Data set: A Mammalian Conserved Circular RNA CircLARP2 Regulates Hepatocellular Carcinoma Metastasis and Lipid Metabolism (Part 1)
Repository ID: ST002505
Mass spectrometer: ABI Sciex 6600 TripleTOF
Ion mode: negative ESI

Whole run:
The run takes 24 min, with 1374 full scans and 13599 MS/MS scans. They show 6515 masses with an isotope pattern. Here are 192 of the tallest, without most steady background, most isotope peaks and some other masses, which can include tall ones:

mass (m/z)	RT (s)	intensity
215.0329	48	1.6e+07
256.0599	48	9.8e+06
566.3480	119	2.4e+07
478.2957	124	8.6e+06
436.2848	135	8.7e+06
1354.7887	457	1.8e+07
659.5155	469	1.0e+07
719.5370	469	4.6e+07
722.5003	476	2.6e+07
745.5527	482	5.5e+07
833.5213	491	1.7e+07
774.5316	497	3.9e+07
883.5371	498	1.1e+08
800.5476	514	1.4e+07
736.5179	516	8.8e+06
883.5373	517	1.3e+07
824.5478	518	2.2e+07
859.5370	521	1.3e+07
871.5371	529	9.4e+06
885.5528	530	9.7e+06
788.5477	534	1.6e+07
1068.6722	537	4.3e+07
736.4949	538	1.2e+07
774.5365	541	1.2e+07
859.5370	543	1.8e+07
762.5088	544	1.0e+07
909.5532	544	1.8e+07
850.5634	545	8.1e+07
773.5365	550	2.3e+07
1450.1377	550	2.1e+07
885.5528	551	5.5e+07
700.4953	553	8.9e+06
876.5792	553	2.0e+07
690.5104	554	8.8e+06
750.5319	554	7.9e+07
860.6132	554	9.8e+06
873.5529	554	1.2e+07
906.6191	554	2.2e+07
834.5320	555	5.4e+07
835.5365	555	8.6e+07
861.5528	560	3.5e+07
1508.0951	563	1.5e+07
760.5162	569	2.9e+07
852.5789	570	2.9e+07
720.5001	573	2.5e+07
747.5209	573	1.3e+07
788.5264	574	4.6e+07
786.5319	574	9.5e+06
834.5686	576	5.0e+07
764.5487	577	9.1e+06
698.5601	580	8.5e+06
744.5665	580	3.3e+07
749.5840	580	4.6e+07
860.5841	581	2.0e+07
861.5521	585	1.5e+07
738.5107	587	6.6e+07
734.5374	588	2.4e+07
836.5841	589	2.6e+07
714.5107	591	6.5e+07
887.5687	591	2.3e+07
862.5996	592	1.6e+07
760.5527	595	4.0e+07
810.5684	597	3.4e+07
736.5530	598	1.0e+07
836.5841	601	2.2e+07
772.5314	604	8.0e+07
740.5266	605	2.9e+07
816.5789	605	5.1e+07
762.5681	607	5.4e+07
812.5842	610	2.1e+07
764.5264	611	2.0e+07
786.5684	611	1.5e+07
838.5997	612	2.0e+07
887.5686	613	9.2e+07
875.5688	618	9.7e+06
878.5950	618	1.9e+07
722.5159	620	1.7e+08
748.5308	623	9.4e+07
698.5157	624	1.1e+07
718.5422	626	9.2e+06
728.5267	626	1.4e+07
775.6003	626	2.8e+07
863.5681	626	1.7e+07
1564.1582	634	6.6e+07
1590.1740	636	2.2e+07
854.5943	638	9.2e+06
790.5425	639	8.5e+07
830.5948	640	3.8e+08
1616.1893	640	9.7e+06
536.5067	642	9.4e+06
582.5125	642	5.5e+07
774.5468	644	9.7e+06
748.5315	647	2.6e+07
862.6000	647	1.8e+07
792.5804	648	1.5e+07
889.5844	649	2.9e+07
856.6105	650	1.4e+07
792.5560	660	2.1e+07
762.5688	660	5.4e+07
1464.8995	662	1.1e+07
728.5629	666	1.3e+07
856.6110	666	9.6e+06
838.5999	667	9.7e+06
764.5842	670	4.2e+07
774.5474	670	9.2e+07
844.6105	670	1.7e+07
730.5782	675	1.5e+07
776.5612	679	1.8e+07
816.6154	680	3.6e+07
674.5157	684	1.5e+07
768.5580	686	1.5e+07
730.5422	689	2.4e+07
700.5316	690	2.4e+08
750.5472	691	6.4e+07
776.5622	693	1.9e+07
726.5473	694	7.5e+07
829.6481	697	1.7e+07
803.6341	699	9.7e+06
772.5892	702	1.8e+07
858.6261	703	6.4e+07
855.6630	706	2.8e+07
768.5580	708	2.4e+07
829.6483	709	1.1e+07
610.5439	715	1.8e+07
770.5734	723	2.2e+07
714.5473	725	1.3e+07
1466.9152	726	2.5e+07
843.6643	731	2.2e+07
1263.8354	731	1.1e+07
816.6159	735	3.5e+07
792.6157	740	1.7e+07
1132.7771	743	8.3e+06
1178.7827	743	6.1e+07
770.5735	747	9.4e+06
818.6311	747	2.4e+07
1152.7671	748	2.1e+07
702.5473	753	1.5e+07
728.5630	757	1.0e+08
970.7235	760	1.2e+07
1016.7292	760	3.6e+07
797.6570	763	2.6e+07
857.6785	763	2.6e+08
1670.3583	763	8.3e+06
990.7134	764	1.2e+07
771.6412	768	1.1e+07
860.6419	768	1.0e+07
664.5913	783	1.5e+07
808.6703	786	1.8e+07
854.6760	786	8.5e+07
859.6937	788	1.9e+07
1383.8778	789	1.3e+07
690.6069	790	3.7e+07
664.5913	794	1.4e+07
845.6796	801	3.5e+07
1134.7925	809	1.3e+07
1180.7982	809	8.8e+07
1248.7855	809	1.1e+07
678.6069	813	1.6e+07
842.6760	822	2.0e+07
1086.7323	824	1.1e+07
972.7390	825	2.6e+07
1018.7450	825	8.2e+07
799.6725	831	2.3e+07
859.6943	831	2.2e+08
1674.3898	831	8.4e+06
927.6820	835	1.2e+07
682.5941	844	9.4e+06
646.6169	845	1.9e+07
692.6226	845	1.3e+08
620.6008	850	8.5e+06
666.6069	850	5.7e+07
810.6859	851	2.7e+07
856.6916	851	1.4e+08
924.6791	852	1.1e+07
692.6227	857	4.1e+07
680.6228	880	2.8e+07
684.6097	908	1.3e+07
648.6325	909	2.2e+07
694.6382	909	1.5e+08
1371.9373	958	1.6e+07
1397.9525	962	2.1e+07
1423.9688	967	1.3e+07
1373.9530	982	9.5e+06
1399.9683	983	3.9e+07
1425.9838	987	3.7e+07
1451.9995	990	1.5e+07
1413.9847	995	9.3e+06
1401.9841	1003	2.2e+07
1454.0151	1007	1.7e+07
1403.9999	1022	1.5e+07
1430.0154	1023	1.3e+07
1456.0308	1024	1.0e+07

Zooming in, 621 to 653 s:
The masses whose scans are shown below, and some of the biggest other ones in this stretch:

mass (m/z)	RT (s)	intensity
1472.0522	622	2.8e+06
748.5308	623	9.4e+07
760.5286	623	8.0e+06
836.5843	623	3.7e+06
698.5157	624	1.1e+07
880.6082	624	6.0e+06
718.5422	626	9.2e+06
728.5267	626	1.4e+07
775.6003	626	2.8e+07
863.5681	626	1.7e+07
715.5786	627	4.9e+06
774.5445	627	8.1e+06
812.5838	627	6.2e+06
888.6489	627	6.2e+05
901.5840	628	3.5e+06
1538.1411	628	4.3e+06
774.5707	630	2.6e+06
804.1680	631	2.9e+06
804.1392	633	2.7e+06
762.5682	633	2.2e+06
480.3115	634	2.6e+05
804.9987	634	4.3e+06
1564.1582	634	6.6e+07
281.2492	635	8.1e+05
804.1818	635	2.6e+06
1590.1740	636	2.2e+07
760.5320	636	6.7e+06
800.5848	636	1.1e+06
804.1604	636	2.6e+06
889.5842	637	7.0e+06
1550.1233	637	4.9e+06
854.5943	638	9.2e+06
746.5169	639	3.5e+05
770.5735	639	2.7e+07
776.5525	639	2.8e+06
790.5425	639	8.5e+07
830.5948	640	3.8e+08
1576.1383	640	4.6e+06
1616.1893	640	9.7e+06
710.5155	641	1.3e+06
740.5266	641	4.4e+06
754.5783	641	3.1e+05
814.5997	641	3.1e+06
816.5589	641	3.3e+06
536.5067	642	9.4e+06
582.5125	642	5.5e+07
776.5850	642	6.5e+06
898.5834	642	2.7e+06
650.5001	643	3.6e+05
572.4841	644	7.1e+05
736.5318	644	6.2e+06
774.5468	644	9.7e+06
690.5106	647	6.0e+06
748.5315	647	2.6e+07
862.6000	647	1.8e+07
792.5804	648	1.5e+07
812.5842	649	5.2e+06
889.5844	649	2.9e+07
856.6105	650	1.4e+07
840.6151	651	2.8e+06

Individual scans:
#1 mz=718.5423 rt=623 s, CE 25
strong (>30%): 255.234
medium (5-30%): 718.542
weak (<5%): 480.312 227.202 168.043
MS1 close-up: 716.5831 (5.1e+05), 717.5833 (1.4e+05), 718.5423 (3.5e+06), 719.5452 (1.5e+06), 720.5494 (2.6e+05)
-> Likely the lipid PE 34:0 (C39H78NO8P, [M-H]-). Estimated probability 0.89.
Peaks: 718.542 precursor; 255.234 C16H31O2-

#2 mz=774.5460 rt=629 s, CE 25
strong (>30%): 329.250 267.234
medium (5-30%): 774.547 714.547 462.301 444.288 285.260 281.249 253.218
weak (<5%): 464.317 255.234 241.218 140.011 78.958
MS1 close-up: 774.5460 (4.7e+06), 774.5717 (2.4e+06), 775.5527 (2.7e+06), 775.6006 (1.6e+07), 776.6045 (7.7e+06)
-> Likely the lipid PE O-40:7 (C45H78NO7P, [M-H]-). Estimated probability 0.80.
Peaks: 774.547 precursor; 464.317 C23H47NO6P-; 462.301 C23H45NO6P-; 329.250 C22H33O2-; 285.260 C21H33-; 281.249 C18H33O2-; 267.234 C17H31O2-; 253.218 C16H29O2-

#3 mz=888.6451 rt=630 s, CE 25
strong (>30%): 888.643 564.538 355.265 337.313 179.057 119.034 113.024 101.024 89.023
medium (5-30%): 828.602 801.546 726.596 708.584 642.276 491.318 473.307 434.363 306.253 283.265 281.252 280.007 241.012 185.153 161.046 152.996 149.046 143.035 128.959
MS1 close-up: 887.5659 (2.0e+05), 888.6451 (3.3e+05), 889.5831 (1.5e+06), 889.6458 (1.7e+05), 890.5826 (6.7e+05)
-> Best ion formula, uncertain: C48H90NO13-. Estimated probability 0.80.
Peaks: 888.643 precursor; 564.538 C36H70NO3-; 473.307 C32H41O3-; 355.265 C24H35O2-; 337.313 C22H41O2-; 283.265 C18H35O2-; 179.057 C6H11O6-; 161.046 C6H9O5-; 149.046 C5H9O5-; 143.035 C6H7O4-; 119.034 C4H7O4-; 101.024 C4H5O3-

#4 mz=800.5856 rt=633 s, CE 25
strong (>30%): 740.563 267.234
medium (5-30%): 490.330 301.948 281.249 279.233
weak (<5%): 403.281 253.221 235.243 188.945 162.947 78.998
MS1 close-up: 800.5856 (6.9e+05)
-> Best ion formula, uncertain: C44H83NO9P-.
Peaks: 740.563 C42H79NO7P- (C2H4O2 lost); 281.249 C18H33O2-; 279.233 C18H31O2-; 267.234 C17H31O2-

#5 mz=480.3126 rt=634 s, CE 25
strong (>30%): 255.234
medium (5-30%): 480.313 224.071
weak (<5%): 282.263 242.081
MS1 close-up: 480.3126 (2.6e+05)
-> Likely formula C23H48NO7P ([M-H]-, ion C23H47NO7P-). Estimated probability 0.98. Likely class: Glycerophospholipids.
Peaks: 480.313 precursor; 255.234 C16H31O2-; 242.081 C7H17NO6P-; 224.071 C7H15NO5P-

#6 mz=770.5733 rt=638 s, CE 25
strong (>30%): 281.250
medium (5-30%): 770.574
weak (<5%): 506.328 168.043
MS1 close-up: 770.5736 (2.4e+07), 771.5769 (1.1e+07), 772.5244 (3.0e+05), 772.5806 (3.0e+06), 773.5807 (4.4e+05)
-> Likely formula C43H82NO8P ([M-H]-, ion C43H81NO8P-). Estimated probability 0.97. Likely class: Glycerophospholipids.
Possible structures for C43H82NO8P [M-H]- (probability): PE-NMe2(18:1(11Z)/18:1(9Z)), CCCCCCC=CCCCCCCCCCC(=O)OCC(COP(=O)(O)OCCN(C)C)OC(=O)CCCCCCCC=CCCCCCCCC, p=0.11; other, p=0.89
Peaks: 770.574 precursor; 281.250 C18H33O2-

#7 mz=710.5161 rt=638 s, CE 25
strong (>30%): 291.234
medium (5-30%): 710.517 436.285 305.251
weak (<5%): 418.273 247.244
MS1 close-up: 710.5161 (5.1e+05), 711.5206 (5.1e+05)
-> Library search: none. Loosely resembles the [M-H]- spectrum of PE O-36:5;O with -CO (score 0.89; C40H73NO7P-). No confident formula.

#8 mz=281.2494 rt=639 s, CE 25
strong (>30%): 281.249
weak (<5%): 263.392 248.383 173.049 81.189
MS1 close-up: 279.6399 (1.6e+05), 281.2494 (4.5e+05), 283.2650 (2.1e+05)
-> Ion formula C18H33O2-; adduct and structure open. This scan alone may not settle the call.

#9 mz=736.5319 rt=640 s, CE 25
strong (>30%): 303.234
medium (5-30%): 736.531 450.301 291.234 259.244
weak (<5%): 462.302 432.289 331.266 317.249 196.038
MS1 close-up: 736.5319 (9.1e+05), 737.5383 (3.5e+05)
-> Best ion formula, uncertain: C42H75NO7P-.
Peaks: 736.531 precursor; 450.301 C22H45NO6P-; 303.234 C20H31O2-; 291.234 C19H31O2-; 259.244 C19H31-

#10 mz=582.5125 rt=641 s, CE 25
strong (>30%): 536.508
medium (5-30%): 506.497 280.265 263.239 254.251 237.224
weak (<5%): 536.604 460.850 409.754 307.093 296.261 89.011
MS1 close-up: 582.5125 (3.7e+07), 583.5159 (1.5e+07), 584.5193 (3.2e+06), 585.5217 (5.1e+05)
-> Ion formula C35H68NO5-; adduct and structure open.

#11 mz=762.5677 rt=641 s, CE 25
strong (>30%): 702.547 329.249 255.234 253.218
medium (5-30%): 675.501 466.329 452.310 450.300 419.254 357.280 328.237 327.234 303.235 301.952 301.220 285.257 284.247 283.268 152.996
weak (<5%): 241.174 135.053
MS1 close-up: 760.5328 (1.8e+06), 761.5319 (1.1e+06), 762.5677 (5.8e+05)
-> Best ion formula, uncertain: C41H81NO9P-. Estimated probability 0.89. Likely class: Glycerophospholipids. This scan alone may not settle the call.
Peaks: 702.547 C39H77NO7P- (C2H4O2 lost); 450.300 C22H45NO6P-; 357.280 C24H37O2-; 329.249 C22H33O2-; 327.234 C22H31O2-; 255.234 C16H31O2-; 253.218 C16H29O2-; 152.996 C3H6O5P-

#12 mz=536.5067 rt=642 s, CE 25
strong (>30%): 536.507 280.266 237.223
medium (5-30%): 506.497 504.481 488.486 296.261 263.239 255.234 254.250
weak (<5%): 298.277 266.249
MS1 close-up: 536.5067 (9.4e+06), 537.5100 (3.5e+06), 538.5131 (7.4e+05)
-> Comes out with scan 10, and together they fit one molecule, C34H67NO3, as [M+HCOO]- there and [M-H]- here. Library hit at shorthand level: Cer 34:1;O2 | C34H67NO3 | [M-H]-. Only the total of carbons and double bonds is known. Belongs to ceramide.
Peaks: 536.507 precursor; 506.497 C33H64NO2- (CH2O lost); 504.481 C33H62NO2- (CH4O lost); 488.486 C33H62NO- (CH4O2 lost); 296.261 C18H34NO2-; 280.266 C18H34NO-; 263.239 C18H31O-; 255.234 C16H31O2-; 254.250 C16H32NO-; 237.223 C16H29O-

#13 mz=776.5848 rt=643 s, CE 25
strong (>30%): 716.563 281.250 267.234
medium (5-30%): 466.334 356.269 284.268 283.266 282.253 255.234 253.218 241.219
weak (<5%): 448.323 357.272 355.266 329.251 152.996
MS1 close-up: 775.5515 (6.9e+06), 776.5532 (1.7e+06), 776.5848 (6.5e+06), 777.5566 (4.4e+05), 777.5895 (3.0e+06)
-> A weak lead: PC O-33:1, C41H82NO7P, [M+HCOO]-. Estimated probability 0.64.
Peaks: 716.563 C40H79NO7P- (C2H4O2 lost); 355.266 C24H35O2-; 283.266 C18H35O2-; 281.250 C18H33O2-; 267.234 C17H31O2-; 255.234 C16H31O2-; 253.218 C16H29O2-; 241.219 C15H29O2-; 152.996 C3H6O5P-

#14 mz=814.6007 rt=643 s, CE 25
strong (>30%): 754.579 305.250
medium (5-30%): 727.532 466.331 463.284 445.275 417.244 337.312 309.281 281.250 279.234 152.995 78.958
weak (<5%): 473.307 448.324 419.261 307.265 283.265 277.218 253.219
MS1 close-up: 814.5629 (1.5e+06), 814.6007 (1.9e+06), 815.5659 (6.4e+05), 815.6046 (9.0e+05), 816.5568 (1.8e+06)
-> A weak lead: PC O-36:3, C44H84NO7P, [M+HCOO]-. Estimated probability 0.54.
Peaks: 754.579 C43H81NO7P- (C2H4O2 lost); 727.532 C41H76O8P- (C4H9NO lost); 466.331 C23H49NO6P-; 463.284 C23H44O7P-; 445.275 C30H37O3-; 417.244 C28H33O3-; 337.312 C22H41O2-; 309.281 C20H37O2-; 305.250 C20H33O2-; 281.250 C18H33O2-; 279.234 C18H31O2-; 152.995 C3H6O5P-

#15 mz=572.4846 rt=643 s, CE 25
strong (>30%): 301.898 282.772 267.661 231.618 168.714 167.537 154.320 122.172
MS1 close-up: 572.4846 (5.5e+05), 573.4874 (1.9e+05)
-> Appears at about the same time as scan 12, and together they fit one molecule, C34H67NO3, as [M-H]- there and [M+Cl]- here. So this ion is probably C34H67ClNO3-.

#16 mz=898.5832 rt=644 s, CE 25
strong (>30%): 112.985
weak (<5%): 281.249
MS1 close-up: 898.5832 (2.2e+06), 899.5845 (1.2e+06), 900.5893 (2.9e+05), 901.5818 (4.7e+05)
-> Ion formula C46H86NNaO12P-; adduct and structure open. This ion alone may not settle the call.

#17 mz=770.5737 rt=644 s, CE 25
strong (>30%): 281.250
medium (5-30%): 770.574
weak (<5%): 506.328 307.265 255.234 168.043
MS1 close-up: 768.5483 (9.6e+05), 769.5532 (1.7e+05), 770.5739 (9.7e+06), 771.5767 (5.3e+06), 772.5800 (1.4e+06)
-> Likely formula C43H82NO8P ([M-H]-, ion C43H81NO8P-). Estimated probability 0.97. Likely class: Glycerophospholipids.
Possible structures for C43H82NO8P [M-H]- (probability): PE-NMe2(18:1(11Z)/18:1(9Z)), CCCCCCC=CCCCCCCCCCC(=O)OCC(COP(=O)(O)OCCN(C)C)OC(=O)CCCCCCCC=CCCCCCCCC, p=0.11; other, p=0.89
Peaks: 770.574 precursor; 281.250 C18H33O2-

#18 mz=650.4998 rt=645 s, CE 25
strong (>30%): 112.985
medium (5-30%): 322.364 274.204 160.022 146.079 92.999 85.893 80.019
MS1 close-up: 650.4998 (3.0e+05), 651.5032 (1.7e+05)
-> Elutes with scan 12, and the two masses fit one molecule, C34H67NO3, as [M-H]- there and [M+CF3COO]- here. Going by this scan only: Best ion formula, uncertain: C36H69NNaO7-. This ion alone may not settle the call.

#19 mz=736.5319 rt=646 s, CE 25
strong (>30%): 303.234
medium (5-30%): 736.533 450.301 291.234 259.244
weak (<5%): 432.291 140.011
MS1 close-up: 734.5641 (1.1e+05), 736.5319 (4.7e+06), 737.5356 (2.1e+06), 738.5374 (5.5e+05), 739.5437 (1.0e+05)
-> Best ion formula, uncertain: C42H75NO7P-.
Peaks: 736.533 precursor; 450.301 C22H45NO6P-; 303.234 C20H31O2-; 291.234 C19H31O2-; 259.244 C19H31-

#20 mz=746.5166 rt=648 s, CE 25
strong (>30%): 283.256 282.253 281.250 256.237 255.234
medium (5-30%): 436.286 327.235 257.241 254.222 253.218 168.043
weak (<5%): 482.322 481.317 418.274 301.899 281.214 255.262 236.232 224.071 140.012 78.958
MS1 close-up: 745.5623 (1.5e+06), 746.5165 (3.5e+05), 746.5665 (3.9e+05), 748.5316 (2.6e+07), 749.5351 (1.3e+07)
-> Best ion formula, uncertain: C43H73NO7P-. Estimated probability 0.57. The spectrum may be mixed.
Peaks: 436.286 C28H38NO3-; 327.235 C22H31O2-; 281.250 C18H33O2-; 255.234 C16H31O2-; 253.218 C16H29O2-; 168.043 C4H11NO4P-

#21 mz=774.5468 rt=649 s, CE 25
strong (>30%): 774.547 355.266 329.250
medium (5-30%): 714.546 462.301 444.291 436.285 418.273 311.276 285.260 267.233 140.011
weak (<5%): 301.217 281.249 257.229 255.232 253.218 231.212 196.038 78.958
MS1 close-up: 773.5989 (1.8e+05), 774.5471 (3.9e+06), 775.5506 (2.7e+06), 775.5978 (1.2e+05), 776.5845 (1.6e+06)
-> Likely formula C45H78NO7P ([M-H]-, ion C45H77NO7P-). Estimated probability 0.95. Likely class: Glycerophospholipids.
Peaks: 774.547 precursor; 462.301 C23H45NO6P-; 436.285 C21H43NO6P-; 355.266 C24H35O2-; 329.250 C22H33O2-; 311.276 C23H35-; 285.260 C21H33-; 267.233 C17H31O2-; 196.038 C5H11NO5P-; 140.011 C2H7NO4P-

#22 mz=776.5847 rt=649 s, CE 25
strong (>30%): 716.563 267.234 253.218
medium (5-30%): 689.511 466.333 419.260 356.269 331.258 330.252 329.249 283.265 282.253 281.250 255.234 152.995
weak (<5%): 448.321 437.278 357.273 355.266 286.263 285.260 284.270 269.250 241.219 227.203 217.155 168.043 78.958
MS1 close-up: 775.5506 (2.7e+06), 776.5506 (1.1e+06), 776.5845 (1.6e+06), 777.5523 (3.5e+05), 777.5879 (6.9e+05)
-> A weak lead: PC O-33:1, C41H82NO7P, [M+HCOO]-. Estimated probability 0.64.
Peaks: 716.563 C40H79NO7P- (C2H4O2 lost); 419.260 C28H35O3-; 355.266 C24H35O2-; 329.249 C22H33O2-; 283.265 C18H35O2-; 281.250 C18H33O2-; 269.250 C17H33O2-; 267.234 C17H31O2-; 255.234 C16H31O2-; 253.218 C16H29O2-; 241.219 C15H29O2-; 78.958 O3P-

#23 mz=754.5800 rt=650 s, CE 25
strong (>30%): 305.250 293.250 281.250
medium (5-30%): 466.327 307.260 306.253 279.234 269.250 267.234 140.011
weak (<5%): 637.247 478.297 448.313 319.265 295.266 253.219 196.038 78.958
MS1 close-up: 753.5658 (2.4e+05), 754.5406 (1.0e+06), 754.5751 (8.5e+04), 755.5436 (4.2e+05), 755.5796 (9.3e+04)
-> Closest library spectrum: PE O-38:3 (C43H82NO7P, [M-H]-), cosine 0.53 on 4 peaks; too weak to name it. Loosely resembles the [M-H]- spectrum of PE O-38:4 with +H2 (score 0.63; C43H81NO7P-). No confident formula. The spectrum may be mixed.

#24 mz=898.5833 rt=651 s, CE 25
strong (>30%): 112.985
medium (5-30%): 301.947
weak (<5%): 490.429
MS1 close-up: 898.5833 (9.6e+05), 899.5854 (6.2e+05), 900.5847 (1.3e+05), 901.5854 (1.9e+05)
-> Ion formula C46H86NNaO12P-; adduct and structure open. This ion alone may not settle the call.

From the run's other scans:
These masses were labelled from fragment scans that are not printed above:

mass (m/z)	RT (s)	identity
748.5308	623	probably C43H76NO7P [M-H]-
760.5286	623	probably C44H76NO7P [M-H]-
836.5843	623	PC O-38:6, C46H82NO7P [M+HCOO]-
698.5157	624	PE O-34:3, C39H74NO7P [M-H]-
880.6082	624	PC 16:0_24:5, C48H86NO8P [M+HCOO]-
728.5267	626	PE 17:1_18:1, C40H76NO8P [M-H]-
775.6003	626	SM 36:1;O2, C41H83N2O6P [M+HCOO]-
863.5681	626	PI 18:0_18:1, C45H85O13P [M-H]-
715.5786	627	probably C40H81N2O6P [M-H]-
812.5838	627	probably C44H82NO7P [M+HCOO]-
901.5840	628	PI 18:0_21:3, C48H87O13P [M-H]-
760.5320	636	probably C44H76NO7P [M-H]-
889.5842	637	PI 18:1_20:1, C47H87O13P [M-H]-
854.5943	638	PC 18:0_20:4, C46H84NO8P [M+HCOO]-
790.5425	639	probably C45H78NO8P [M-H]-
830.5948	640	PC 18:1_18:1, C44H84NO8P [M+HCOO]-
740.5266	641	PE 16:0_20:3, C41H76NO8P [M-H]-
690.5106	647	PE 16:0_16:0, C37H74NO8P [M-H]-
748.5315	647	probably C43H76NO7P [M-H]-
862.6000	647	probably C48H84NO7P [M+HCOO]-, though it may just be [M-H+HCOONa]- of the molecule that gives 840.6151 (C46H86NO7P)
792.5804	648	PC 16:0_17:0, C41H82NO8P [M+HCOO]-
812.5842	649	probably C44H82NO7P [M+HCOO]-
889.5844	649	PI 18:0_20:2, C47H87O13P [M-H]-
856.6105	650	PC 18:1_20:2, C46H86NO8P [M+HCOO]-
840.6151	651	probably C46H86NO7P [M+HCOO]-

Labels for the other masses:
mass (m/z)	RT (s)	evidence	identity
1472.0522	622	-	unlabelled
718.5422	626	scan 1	likely PE 34:0, C39H78NO8P [M-H]-
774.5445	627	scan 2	likely PE O-40:7, C45H78NO7P [M-H]-
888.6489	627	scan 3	tentatively C48H90NO13-
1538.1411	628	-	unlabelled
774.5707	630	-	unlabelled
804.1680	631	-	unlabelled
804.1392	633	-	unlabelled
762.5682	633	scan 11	tentatively C41H81NO9P-
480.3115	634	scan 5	probably C23H48NO7P [M-H]-
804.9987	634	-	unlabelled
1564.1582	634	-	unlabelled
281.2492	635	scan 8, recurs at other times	probably C18H33O2- (perhaps background, or a peak's tail)
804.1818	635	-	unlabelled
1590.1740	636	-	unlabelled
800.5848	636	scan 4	tentatively C44H83NO9P-
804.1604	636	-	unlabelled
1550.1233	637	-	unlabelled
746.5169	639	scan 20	tentatively C43H73NO7P- (the spectrum may be mixed)
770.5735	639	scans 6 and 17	probably C43H82NO8P [M-H]-
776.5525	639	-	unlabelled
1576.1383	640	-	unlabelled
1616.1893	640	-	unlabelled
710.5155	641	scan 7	unlabelled
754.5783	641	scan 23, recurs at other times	unlabelled (perhaps background, or a peak's tail)
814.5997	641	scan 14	tentatively PC O-36:3, C44H84NO7P [M+HCOO]-
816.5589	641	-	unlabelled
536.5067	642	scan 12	putatively Cer 34:1;O2, C34H67NO3 [M-H]-
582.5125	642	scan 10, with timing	probably [M+HCOO]- of the molecule that gives 536.5067 (putatively Cer 34:1;O2)
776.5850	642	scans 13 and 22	tentatively PC O-33:1, C41H82NO7P [M+HCOO]-
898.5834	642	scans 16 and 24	probably C46H86NNaO12P-
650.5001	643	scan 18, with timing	tentatively C36H69NNaO7-, though it may just be [M+CF3COO]- of the molecule that gives 536.5067 (putatively Cer 34:1;O2)
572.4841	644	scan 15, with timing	probably [M+Cl]- of the molecule that gives 536.5067 (putatively Cer 34:1;O2)
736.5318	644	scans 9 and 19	tentatively C42H75NO7P-
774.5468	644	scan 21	probably C45H78NO7P [M-H]-

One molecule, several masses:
- At 642 s, 3 masses probably come from one molecule, putatively Cer 34:1;O2 (C34H67NO3): 536.5067 [M-H]-, 582.5125 [M+HCOO]- and 572.4841 [M+Cl]-.